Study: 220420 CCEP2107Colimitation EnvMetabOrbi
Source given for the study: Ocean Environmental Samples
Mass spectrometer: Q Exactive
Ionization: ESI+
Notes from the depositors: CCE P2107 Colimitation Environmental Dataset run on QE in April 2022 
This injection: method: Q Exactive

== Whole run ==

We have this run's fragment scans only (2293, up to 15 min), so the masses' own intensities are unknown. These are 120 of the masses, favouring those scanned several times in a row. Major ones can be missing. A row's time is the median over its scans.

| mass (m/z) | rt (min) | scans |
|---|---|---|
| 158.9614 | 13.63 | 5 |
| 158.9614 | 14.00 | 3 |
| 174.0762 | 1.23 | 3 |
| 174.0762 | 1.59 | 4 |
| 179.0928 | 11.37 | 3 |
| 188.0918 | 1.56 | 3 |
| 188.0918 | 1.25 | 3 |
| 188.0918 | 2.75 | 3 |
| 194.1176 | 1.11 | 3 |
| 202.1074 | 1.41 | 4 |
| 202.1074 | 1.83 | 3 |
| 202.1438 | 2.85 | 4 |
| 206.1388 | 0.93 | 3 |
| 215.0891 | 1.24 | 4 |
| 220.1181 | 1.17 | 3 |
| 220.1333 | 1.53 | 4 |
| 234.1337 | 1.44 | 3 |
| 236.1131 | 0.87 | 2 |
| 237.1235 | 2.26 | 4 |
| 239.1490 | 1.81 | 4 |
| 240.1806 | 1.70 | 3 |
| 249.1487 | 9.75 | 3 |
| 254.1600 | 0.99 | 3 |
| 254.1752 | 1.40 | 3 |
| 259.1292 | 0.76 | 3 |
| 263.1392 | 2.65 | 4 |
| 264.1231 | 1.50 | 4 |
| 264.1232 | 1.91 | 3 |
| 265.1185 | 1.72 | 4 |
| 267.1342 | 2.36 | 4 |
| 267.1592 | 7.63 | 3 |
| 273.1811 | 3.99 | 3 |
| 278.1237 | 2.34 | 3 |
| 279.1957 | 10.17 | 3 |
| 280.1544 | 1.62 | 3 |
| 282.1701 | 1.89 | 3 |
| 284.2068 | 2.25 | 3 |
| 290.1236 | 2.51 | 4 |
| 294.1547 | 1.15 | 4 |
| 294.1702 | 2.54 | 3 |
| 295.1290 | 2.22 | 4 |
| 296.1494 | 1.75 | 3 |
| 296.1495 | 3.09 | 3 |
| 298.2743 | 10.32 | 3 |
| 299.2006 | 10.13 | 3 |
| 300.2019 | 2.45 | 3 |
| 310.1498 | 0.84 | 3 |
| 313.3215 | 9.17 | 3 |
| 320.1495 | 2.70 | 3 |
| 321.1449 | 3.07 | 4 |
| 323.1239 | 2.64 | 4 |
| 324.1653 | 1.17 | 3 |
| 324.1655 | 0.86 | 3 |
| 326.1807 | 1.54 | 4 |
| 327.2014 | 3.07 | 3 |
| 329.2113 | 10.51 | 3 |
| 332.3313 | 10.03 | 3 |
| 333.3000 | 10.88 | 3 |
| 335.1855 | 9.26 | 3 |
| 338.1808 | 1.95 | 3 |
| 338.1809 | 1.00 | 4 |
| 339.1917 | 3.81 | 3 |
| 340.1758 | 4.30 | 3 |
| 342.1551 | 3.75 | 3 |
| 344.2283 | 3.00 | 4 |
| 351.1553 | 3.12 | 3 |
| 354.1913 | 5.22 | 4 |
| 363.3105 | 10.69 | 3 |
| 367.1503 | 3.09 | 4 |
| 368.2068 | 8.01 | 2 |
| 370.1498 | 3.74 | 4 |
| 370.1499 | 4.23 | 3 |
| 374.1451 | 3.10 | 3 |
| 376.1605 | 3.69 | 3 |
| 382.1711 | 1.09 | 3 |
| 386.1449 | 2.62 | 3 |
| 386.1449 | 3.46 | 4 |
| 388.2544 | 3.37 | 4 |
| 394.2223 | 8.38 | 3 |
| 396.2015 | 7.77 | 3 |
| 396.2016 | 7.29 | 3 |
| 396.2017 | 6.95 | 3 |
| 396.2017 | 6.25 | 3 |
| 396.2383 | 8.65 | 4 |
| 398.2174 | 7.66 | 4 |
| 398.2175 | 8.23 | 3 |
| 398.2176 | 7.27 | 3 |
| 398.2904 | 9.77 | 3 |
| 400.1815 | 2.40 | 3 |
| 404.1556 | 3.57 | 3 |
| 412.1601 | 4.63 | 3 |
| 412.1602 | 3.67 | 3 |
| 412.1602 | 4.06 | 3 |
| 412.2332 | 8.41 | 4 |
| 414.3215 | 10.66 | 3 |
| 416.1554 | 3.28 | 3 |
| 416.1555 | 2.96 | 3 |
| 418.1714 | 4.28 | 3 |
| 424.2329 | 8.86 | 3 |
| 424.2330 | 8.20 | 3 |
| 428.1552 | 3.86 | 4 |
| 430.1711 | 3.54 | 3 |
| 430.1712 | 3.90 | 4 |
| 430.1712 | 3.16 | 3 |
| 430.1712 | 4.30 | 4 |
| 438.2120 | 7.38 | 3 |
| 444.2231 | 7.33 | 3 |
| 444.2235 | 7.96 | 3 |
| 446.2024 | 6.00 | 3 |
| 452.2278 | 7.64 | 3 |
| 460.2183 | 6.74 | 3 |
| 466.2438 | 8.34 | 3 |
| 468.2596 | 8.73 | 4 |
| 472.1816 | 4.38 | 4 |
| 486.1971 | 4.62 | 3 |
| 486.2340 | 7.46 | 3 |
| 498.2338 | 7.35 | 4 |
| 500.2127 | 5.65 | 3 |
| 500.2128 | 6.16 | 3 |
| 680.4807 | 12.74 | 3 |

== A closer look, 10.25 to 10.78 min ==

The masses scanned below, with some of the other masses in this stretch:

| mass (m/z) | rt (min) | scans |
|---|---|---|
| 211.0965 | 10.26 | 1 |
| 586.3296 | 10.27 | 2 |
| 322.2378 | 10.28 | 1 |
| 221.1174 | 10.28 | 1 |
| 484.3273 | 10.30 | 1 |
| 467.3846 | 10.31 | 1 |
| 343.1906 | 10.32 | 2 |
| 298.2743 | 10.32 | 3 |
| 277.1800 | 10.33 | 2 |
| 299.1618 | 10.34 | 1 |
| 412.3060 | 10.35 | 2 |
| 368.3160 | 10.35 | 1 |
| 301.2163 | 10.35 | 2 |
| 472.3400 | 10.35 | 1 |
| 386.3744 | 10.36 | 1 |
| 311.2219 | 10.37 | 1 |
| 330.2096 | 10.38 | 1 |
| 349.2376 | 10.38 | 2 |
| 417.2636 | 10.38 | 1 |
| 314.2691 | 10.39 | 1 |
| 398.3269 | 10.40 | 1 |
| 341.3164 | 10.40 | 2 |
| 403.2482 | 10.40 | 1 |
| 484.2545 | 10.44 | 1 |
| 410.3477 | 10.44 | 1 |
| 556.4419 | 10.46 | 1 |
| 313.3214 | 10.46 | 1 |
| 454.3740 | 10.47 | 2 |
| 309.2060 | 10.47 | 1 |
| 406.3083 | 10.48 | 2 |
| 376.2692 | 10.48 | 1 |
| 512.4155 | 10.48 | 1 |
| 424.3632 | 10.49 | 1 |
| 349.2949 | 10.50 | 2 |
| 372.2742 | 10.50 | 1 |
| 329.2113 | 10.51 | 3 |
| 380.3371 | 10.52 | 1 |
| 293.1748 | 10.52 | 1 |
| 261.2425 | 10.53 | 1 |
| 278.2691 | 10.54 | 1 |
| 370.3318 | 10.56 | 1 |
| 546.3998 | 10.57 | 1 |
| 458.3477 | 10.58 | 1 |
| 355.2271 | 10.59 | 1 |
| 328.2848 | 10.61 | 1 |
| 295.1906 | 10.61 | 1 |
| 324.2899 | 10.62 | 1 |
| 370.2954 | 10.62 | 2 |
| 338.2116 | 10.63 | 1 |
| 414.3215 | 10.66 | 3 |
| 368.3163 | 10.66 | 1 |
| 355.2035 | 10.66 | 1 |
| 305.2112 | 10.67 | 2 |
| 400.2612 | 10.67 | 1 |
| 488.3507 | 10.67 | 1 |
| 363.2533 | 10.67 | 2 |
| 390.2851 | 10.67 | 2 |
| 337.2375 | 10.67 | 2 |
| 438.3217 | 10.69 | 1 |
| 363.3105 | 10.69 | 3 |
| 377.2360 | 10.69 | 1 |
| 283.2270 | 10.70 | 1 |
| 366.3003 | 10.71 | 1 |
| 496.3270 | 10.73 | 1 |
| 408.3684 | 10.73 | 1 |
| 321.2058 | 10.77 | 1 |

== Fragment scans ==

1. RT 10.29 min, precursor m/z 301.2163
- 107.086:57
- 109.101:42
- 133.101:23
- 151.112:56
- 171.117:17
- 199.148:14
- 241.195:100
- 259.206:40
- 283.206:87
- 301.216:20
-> Ion formula C20H29O2+; adduct and structure open. Estimated probability 1.00.
Peak assignments:
m/z 107.086 C8H11+
m/z 109.101 C8H13+
m/z 133.101 C10H13+
m/z 151.112 C10H15O+
m/z 171.117 C13H15+
m/z 199.148 C15H19+
m/z 241.195 C18H25+ (C2H4O2 lost)
m/z 259.206 C18H27O+ (C2H2O lost)
m/z 283.206 C20H27O+ (H2O lost)
m/z 301.216 C20H29O2+ (precursor)

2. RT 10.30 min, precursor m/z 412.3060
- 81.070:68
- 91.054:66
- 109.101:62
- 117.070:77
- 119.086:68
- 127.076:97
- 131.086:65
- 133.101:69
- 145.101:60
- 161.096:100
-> C23H42NO5+; most likely C23H38O5 as [M+NH4]+. No structure assigned. Estimated probability 0.91.
Peak assignments:
m/z 81.070 C6H9+
m/z 91.054 C7H7+
m/z 109.101 C8H13+
m/z 117.070 C9H9+
m/z 119.086 C9H11+
m/z 127.076 C7H11O2+
m/z 131.086 C10H11+
m/z 133.101 C10H13+
m/z 145.101 C11H13+
m/z 161.096 C11H13O+

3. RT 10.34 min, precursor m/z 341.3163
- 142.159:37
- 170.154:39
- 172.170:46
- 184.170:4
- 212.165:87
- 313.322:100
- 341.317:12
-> Ion formula C20H41N2O2+; adduct and structure open. Estimated probability 1.00.
Peak assignments:
m/z 142.159 C9H20N+
m/z 170.154 C10H20NO+
m/z 172.170 C10H22NO+
m/z 184.170 C11H22NO+
m/z 212.165 C12H22NO2+
m/z 313.322 C19H41N2O+ (CO lost)
m/z 341.317 C20H41N2O2+ (precursor)

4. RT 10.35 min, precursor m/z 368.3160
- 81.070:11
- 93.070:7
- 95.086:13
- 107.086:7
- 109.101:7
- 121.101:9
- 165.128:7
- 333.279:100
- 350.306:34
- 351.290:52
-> Ion formula C22H42NO3+; adduct and structure open. Estimated probability 1.00.
Peak assignments:
m/z 81.070 C6H9+
m/z 93.070 C7H9+
m/z 95.086 C7H11+
m/z 107.086 C8H11+
m/z 109.101 C8H13+
m/z 121.101 C9H13+
m/z 165.128 C11H17O+
m/z 333.279 C22H37O2+ (H2O + NH3 lost)
m/z 350.306 C22H40NO2+ (H2O lost)
m/z 351.290 C22H39O3+ (NH3 lost)

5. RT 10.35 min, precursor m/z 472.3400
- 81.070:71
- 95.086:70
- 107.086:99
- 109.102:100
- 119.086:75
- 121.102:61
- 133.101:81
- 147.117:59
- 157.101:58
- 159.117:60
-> Ion formula C27H47NNaO4+; adduct and structure open. Another ion of the same compound would help confirm this. Estimated probability 0.96.
Peak assignments:
m/z 81.070 C6H9+
m/z 95.086 C7H11+
m/z 107.086 C8H11+
m/z 109.102 C8H13+
m/z 119.086 C9H11+
m/z 121.102 C9H13+
m/z 133.101 C10H13+
m/z 147.117 C11H15+
m/z 157.101 C12H13+
m/z 159.117 C12H15+

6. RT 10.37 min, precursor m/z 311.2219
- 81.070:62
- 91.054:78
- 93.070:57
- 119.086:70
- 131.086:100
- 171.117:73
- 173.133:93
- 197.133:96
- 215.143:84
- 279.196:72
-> Ion formula C18H31O4+; adduct and structure open. Estimated probability 1.00.
Peak assignments:
m/z 81.070 C6H9+
m/z 91.054 C7H7+
m/z 93.070 C7H9+
m/z 119.086 C9H11+
m/z 131.086 C10H11+
m/z 171.117 C13H15+
m/z 197.133 C15H17+
m/z 215.143 C15H19O+
m/z 279.196 C17H27O3+ (CH4O lost)

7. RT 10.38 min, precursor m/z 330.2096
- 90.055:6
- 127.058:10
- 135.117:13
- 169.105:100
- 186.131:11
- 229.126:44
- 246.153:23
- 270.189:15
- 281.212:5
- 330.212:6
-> C17H32NO3S+; most likely C17H31NO3S as [M+H]+. No structure assigned. Estimated probability 0.92.
Peak assignments:
m/z 90.055 C3H8NO2+
m/z 127.058 C7H11S+
m/z 135.117 C10H15+
m/z 169.105 C10H17S+
m/z 186.131 C10H20NS+
m/z 229.126 C12H21O2S+
m/z 246.153 C12H24NO2S+ (C5H8O lost)
m/z 270.189 C15H28NOS+ (C2H4O2 lost)
m/z 281.212 C17H29O3+ (H3NS lost)
m/z 330.212 C17H32NO3S+ (precursor)

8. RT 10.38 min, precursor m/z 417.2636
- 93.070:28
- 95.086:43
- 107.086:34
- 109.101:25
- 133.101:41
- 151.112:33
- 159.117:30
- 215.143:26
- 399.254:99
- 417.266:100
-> Ion formula C25H37O5+; adduct and structure open. Estimated probability 0.99.
Peak assignments:
m/z 93.070 C7H9+
m/z 95.086 C7H11+
m/z 107.086 C8H11+
m/z 109.101 C8H13+
m/z 133.101 C10H13+
m/z 151.112 C10H15O+
m/z 159.117 C12H15+
m/z 215.143 C15H19O+
m/z 399.254 C25H35O4+ (H2O lost)
m/z 417.266 C25H37O5+ (precursor)

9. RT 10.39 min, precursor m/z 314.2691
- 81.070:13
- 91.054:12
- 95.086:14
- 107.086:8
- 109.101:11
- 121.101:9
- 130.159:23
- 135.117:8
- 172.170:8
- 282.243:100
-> C18H36NO3+; most likely C18H35NO3 as [M+H]+. No structure assigned. Estimated probability 0.94.
Peak assignments:
m/z 81.070 C6H9+
m/z 91.054 C7H7+
m/z 95.086 C7H11+
m/z 107.086 C8H11+
m/z 109.101 C8H13+
m/z 121.101 C9H13+
m/z 130.159 C8H20N+
m/z 135.117 C10H15+
m/z 172.170 C10H22NO+
m/z 282.243 C17H32NO2+ (CH4O lost)

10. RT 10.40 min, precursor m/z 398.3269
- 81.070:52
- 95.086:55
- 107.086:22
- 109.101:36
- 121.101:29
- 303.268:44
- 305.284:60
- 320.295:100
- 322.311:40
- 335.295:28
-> Ion formula C23H44NO4+; adduct and structure open. Estimated probability 0.99.
Peak assignments:
m/z 81.070 C6H9+
m/z 95.086 C7H11+
m/z 107.086 C8H11+
m/z 109.101 C8H13+
m/z 121.101 C9H13+
m/z 303.268 C21H35O+
m/z 305.284 C21H37O+ (C2H7NO3 lost)
m/z 320.295 C21H38NO+ (C2H6O3 lost)
m/z 322.311 C21H40NO+ (C2H4O3 lost)
m/z 335.295 C22H39O2+ (CH5NO2 lost)

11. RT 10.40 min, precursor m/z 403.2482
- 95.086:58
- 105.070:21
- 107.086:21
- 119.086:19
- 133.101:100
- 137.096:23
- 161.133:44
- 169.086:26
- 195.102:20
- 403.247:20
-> Ion formula C24H35O5+; adduct and structure open. Estimated probability 1.00.
Peak assignments:
m/z 95.086 C7H11+
m/z 105.070 C8H9+
m/z 107.086 C8H11+
m/z 119.086 C9H11+
m/z 133.101 C10H13+
m/z 137.096 C9H13O+
m/z 161.133 C12H17+
m/z 169.086 C9H13O3+
m/z 195.102 C11H15O3+
m/z 403.247 C24H35O5+ (precursor)

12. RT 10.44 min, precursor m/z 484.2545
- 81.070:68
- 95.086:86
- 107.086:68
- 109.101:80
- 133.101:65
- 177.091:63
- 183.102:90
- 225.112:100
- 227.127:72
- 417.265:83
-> Tentative composition C24H38NO9+. Estimated probability 0.57.
Peak assignments:
m/z 81.070 C6H9+
m/z 95.086 C7H11+
m/z 107.086 C8H11+
m/z 109.101 C8H13+
m/z 133.101 C10H13+
m/z 177.091 C11H13O2+
m/z 183.102 C10H15O3+
m/z 225.112 C12H17O4+

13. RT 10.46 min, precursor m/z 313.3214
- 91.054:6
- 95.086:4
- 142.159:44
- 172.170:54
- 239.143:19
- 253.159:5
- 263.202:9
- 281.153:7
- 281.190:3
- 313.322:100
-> C19H41N2O+; most likely C19H40N2O as [M+H]+. No structure assigned. Estimated probability 0.93.
Peak assignments:
m/z 91.054 C7H7+
m/z 95.086 C7H11+
m/z 142.159 C9H20N+
m/z 172.170 C10H22NO+
m/z 313.322 C19H41N2O+ (precursor)

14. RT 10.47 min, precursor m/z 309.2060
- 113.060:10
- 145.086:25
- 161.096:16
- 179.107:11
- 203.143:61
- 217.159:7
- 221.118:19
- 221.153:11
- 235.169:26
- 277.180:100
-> Ion formula C18H29O4+; adduct and structure open. Estimated probability 0.97.
Peak assignments:
m/z 113.060 C6H9O2+
m/z 145.086 C7H13O3+
m/z 161.096 C11H13O+
m/z 179.107 C11H15O2+
m/z 203.143 C14H19O+
m/z 217.159 C15H21O+ (C3H8O3 lost)
m/z 221.118 C13H17O3+ (C5H12O lost)
m/z 221.153 C14H21O2+ (C4H8O2 lost)
m/z 235.169 C15H23O2+ (C3H6O2 lost)
m/z 277.180 C17H25O3+ (CH4O lost)

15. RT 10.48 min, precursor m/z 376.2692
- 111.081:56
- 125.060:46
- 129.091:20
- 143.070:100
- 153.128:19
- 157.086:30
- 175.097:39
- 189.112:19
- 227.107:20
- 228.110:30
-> C19H38NO6+; most likely C19H34O6 as [M+NH4]+. No structure assigned. Estimated probability 0.96.
Peak assignments:
m/z 111.081 C7H11O+
m/z 125.060 C7H9O2+
m/z 129.091 C7H13O2+
m/z 143.070 C7H11O3+
m/z 153.128 C10H17O+
m/z 157.086 C8H13O3+
m/z 175.097 C8H15O4+
m/z 189.112 C9H17O4+

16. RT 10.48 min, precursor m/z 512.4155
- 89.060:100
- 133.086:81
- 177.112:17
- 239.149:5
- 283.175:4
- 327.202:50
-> C26H58NO8+; most likely C26H54O8 as [M+NH4]+. No structure assigned. Estimated probability 0.96.
Peak assignments:
m/z 89.060 C4H9O2+
m/z 133.086 C6H13O3+
m/z 177.112 C8H17O4+
m/z 239.149 C10H23O6+
m/z 283.175 C12H27O7+
m/z 327.202 C14H31O8+

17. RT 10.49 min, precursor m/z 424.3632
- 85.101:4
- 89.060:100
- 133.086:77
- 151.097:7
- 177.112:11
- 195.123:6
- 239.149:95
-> [M+NH4]+ of C22H46O6: Laureth-5, CCCCCCCCCCCCOCCOCCOCCOCCOCCO, or an isomer much like it. Estimated probability 0.92.
Peak assignments:
m/z 85.101 C6H13+
m/z 151.097 C6H15O4+
m/z 195.123 C8H19O5+
m/z 239.149 C10H23O6+
Candidates for C22H46O6 [M+NH4]+, with the chance of each:
Laureth-5, CCCCCCCCCCCCOCCOCCOCCOCCOCCO: 49%
none of these: 51%

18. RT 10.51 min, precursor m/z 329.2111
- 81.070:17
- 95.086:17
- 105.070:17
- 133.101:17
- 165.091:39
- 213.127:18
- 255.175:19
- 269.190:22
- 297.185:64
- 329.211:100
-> Ion formula C21H29O3+; adduct and structure open. Estimated probability 1.00.
Peak assignments:
m/z 81.070 C6H9+
m/z 95.086 C7H11+
m/z 105.070 C8H9+
m/z 133.101 C10H13+
m/z 165.091 C10H13O2+
m/z 213.127 C15H17O+
m/z 255.175 C18H23O+ (C3H6O2 lost)
m/z 269.190 C19H25O+ (C2H4O2 lost)
m/z 297.185 C20H25O2+ (CH4O lost)
m/z 329.211 C21H29O3+ (precursor)

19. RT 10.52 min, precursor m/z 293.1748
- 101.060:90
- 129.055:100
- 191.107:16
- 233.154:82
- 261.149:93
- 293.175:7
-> C17H25O4+; most likely C17H24O4 as [M+H]+. No structure assigned. Estimated probability 1.00.
Peak assignments:
m/z 101.060 C5H9O2+
m/z 129.055 C6H9O3+
m/z 191.107 C12H15O2+
m/z 233.154 C15H21O2+ (C2H4O2 lost)
m/z 261.149 C16H21O3+ (CH4O lost)
m/z 293.175 C17H25O4+ (precursor)
Candidates for C17H24O4 [M+H]+, with the chance of each:
COC(=O)CCCC(=O)c1cc(C(C)C)c(OC)cc1C: 11%
methyl 5-(4-ethoxy-2,3,6-trimethylphenyl)-5-oxopentanoate, CCOc1cc(C)c(C(=O)CCCC(=O)OC)c(C)c1C: 6%
none of these: 83%

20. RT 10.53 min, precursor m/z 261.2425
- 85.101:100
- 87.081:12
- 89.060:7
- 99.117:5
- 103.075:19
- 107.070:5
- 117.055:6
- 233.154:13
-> Ion formula C15H33O3+; adduct and structure open. Estimated probability 0.94.
Peak assignments:
m/z 85.101 C6H13+
m/z 87.081 C5H11O+
m/z 99.117 C7H15+
m/z 103.075 C5H11O2+
m/z 107.070 C4H11O3+

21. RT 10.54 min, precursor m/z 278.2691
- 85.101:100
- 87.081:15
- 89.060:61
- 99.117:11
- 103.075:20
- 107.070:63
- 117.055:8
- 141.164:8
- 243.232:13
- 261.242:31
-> C15H36NO3+; most likely C15H32O3 as [M+NH4]+. No structure assigned. Estimated probability 0.92. Class: Organooxygen compounds.
Peak assignments:
m/z 85.101 C6H13+
m/z 87.081 C5H11O+
m/z 99.117 C7H15+
m/z 103.075 C5H11O2+
m/z 107.070 C4H11O3+
m/z 141.164 C10H21+
m/z 243.232 C15H31O2+ (H2O + NH3 lost)
m/z 261.242 C15H33O3+ (NH3 lost)
Candidates for C15H32O3 [M+NH4]+, with the chance of each:
2-(2-undecoxyethoxy)ethanol, CCCCCCCCCCCOCCOCCO: 40%
2-[2-(9-methyldecoxy)ethoxy]ethanol, CC(C)CCCCCCCCOCCOCCO: 5%
none of these: 55%

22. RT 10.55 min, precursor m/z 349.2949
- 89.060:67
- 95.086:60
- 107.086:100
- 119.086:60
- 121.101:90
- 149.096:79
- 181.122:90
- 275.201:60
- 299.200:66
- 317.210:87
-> C19H41O5+; most likely C19H40O5 as [M+H]+. No structure assigned. Estimated probability 0.95.
Peak assignments:
m/z 95.086 C7H11+
m/z 107.086 C8H11+
m/z 119.086 C9H11+
m/z 121.101 C9H13+
m/z 149.096 C10H13O+
m/z 181.122 C11H17O2+

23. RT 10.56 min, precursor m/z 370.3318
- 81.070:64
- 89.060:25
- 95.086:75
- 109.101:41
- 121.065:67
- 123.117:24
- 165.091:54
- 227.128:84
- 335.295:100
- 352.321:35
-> Ion formula C22H44NO3+; adduct and structure open. Estimated probability 0.99.
Peak assignments:
m/z 81.070 C6H9+
m/z 95.086 C7H11+
m/z 109.101 C8H13+
m/z 121.065 C8H9O+
m/z 123.117 C9H15+
m/z 165.091 C10H13O2+
m/z 335.295 C22H39O2+ (H2O + NH3 lost)
m/z 352.321 C22H42NO2+ (H2O lost)

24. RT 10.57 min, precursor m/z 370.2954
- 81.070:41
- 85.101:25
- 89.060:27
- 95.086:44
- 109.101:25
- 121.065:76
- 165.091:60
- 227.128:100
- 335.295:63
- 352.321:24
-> Ion formula C21H40NO4+; adduct and structure open. Estimated probability 0.96.
Peak assignments:
m/z 81.070 C6H9+
m/z 85.101 C6H13+
m/z 95.086 C7H11+
m/z 109.101 C8H13+
m/z 121.065 C8H9O+
m/z 165.091 C10H13O2+
m/z 227.128 C12H19O4+

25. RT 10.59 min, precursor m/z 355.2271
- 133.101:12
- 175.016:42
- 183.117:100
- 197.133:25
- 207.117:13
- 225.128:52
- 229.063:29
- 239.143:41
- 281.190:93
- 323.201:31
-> Ion formula C23H31O3+; adduct and structure open. Estimated probability 1.00.
Peak assignments:
m/z 133.101 C10H13+
m/z 183.117 C14H15+
m/z 197.133 C15H17+
m/z 207.117 C16H15+
m/z 225.128 C16H17O+
m/z 239.143 C17H19O+
m/z 281.190 C20H25O+ (C3H6O2 lost)
m/z 323.201 C22H27O2+ (CH4O lost)

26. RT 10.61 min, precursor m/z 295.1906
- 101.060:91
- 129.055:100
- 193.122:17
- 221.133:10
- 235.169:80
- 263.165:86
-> C17H27O4+; most likely C17H26O4 as [M+H]+. No structure assigned. Estimated probability 0.96.
Peak assignments:
m/z 101.060 C5H9O2+
m/z 129.055 C6H9O3+
m/z 193.122 C12H17O2+
m/z 235.169 C15H23O2+ (C2H4O2 lost)
m/z 263.165 C16H23O3+ (CH4O lost)

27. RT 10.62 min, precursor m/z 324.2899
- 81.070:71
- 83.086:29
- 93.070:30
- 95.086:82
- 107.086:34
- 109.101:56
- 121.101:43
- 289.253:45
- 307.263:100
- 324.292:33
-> C20H38NO2+; most likely C20H34O2 as [M+NH4]+. No structure assigned. Estimated probability 0.80.
Peak assignments:
m/z 81.070 C6H9+
m/z 83.086 C6H11+
m/z 93.070 C7H9+
m/z 95.086 C7H11+
m/z 107.086 C8H11+
m/z 109.101 C8H13+
m/z 121.101 C9H13+
m/z 289.253 C20H33O+ (H2O + NH3 lost)
m/z 307.263 C20H35O2+ (NH3 lost)
m/z 324.292 C20H38NO2+ (precursor)

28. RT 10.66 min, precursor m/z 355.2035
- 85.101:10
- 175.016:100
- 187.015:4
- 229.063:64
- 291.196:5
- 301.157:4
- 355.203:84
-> C19H32O4P+; most likely C19H31O4P as [M+H]+. No structure assigned. Estimated probability 0.92. Class: Organic phosphoric acids and derivatives.
Peak assignments:
m/z 85.101 C6H13+
m/z 175.016 C6H8O4P+
m/z 187.015 C7H8O4P+
m/z 229.063 C10H14O4P+
m/z 301.157 C15H26O4P+ (C4H6 lost)
m/z 355.203 C19H32O4P+ (precursor)

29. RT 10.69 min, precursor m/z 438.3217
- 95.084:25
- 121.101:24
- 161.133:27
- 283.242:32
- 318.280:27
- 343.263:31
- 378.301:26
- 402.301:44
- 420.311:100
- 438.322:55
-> Ion formula C25H44NO5+; adduct and structure open. Estimated probability 0.99.
Peak assignments:
m/z 121.101 C9H13+
m/z 161.133 C12H17+
m/z 318.280 C21H36NO+
m/z 343.263 C23H35O2+
m/z 378.301 C23H40NO3+ (C2H4O2 lost)
m/z 402.301 C25H40NO3+ (2 H2O lost)
m/z 420.311 C25H42NO4+ (H2O lost)
m/z 438.322 C25H44NO5+ (precursor)

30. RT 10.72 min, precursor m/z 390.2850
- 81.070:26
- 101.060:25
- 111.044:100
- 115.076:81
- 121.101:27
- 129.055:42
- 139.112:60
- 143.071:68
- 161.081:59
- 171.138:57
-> C20H40NO6+; most likely C20H36O6 as [M+NH4]+. No structure assigned. Estimated probability 0.95.
Peak assignments:
m/z 81.070 C6H9+
m/z 101.060 C5H9O2+
m/z 111.044 C6H7O2+
m/z 115.076 C6H11O2+
m/z 121.101 C9H13+
m/z 129.055 C6H9O3+
m/z 139.112 C9H15O+
m/z 143.071 C7H11O3+
m/z 161.081 C7H13O4+
m/z 171.138 C10H19O2+

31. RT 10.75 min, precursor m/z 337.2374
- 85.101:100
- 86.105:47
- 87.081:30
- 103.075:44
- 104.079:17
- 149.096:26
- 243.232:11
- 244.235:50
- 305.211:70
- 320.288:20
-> C20H33O4+; most likely C20H32O4 as [M+H]+. No structure assigned. Estimated probability 0.94.
Peak assignments:
m/z 85.101 C6H13+
m/z 87.081 C5H11O+
m/z 103.075 C5H11O2+
m/z 149.096 C10H13O+
m/z 305.211 C19H29O3+ (CH4O lost)

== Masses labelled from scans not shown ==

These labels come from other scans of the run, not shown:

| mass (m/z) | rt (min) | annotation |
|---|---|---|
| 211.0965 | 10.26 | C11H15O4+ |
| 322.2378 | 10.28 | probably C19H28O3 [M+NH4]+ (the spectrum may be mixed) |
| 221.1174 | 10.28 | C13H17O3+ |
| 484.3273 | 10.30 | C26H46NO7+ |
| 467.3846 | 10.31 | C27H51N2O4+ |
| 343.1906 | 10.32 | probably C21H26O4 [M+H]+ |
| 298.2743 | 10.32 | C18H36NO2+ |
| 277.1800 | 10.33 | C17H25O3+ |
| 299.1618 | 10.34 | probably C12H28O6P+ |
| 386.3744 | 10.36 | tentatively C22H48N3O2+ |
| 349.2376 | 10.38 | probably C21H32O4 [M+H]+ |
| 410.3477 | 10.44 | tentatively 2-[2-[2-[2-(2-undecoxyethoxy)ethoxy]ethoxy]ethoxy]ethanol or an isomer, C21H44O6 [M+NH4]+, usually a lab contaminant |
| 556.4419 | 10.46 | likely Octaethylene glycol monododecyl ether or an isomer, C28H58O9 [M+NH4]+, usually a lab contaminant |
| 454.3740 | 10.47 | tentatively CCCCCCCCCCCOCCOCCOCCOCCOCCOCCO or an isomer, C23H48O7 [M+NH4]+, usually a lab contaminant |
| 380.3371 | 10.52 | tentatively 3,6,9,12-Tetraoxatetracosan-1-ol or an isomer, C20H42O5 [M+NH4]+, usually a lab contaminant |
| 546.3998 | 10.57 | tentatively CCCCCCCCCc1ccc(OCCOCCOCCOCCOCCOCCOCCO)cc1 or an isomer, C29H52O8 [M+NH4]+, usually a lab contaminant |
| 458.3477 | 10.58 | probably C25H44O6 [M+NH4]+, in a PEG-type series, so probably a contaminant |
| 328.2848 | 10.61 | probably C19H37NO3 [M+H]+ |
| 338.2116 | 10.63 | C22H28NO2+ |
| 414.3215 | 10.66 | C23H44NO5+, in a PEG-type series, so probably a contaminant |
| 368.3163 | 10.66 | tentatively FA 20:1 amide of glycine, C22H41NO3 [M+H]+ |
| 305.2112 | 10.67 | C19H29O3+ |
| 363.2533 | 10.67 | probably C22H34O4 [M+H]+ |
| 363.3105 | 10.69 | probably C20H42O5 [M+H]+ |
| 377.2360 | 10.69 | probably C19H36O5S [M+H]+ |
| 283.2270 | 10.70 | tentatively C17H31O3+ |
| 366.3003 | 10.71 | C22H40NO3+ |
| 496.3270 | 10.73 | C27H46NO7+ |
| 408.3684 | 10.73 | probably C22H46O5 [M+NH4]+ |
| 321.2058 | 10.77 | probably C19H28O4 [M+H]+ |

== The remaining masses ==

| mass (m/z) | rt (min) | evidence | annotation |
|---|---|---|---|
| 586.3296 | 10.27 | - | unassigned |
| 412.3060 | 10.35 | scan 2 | probably C23H38O5 [M+NH4]+ |
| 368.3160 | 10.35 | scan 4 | C22H42NO3+ |
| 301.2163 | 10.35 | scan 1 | C20H29O2+ |
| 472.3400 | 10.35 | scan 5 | probably C27H47NNaO4+ |
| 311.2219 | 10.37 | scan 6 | C18H31O4+ |
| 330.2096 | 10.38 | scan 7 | probably C17H31NO3S [M+H]+ |
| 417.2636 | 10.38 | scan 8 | C25H37O5+ |
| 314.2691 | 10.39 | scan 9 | probably C18H35NO3 [M+H]+ |
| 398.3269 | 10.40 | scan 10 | C23H44NO4+ |
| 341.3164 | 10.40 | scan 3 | C20H41N2O2+ |
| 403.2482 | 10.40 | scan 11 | C24H35O5+ |
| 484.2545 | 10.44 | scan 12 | tentatively C24H38NO9+ |
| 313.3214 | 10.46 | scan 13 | probably C19H40N2O [M+H]+ |
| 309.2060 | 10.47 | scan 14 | C18H29O4+ |
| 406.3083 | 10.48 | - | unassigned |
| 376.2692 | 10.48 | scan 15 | probably C19H34O6 [M+NH4]+ |
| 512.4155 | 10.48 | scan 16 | probably C26H54O8 [M+NH4]+, in a PEG-type series, so probably a contaminant |
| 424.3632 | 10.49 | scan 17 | Laureth-5 or an isomer, C22H46O6 [M+NH4]+, usually a lab contaminant |
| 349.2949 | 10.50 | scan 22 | probably C19H40O5 [M+H]+ |
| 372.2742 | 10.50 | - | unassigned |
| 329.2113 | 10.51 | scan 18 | C21H29O3+ |
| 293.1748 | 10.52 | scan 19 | probably C17H24O4 [M+H]+ |
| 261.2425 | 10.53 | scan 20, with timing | probably [M+H]+ of the molecule that gives 278.2691 (C15H32O3) |
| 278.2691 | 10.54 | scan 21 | probably C15H32O3 [M+NH4]+ |
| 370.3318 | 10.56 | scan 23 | C22H44NO3+ |
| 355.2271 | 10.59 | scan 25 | C23H31O3+ |
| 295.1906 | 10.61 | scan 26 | probably C17H26O4 [M+H]+ |
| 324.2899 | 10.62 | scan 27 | probably C20H34O2 [M+NH4]+ |
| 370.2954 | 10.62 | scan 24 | C21H40NO4+, in a PEG-type series, so probably a contaminant |
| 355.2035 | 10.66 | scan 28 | probably C19H31O4P [M+H]+ |
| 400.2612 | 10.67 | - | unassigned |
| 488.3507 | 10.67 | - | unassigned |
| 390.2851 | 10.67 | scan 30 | probably C20H36O6 [M+NH4]+ |
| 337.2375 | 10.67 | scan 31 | probably C20H32O4 [M+H]+ |
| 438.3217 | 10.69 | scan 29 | C25H44NO5+ |

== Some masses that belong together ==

- At 10.54 min, 2 masses probably come from one molecule, C15H32O3: 278.2691 [M+NH4]+ and 261.2425 [M+H]+.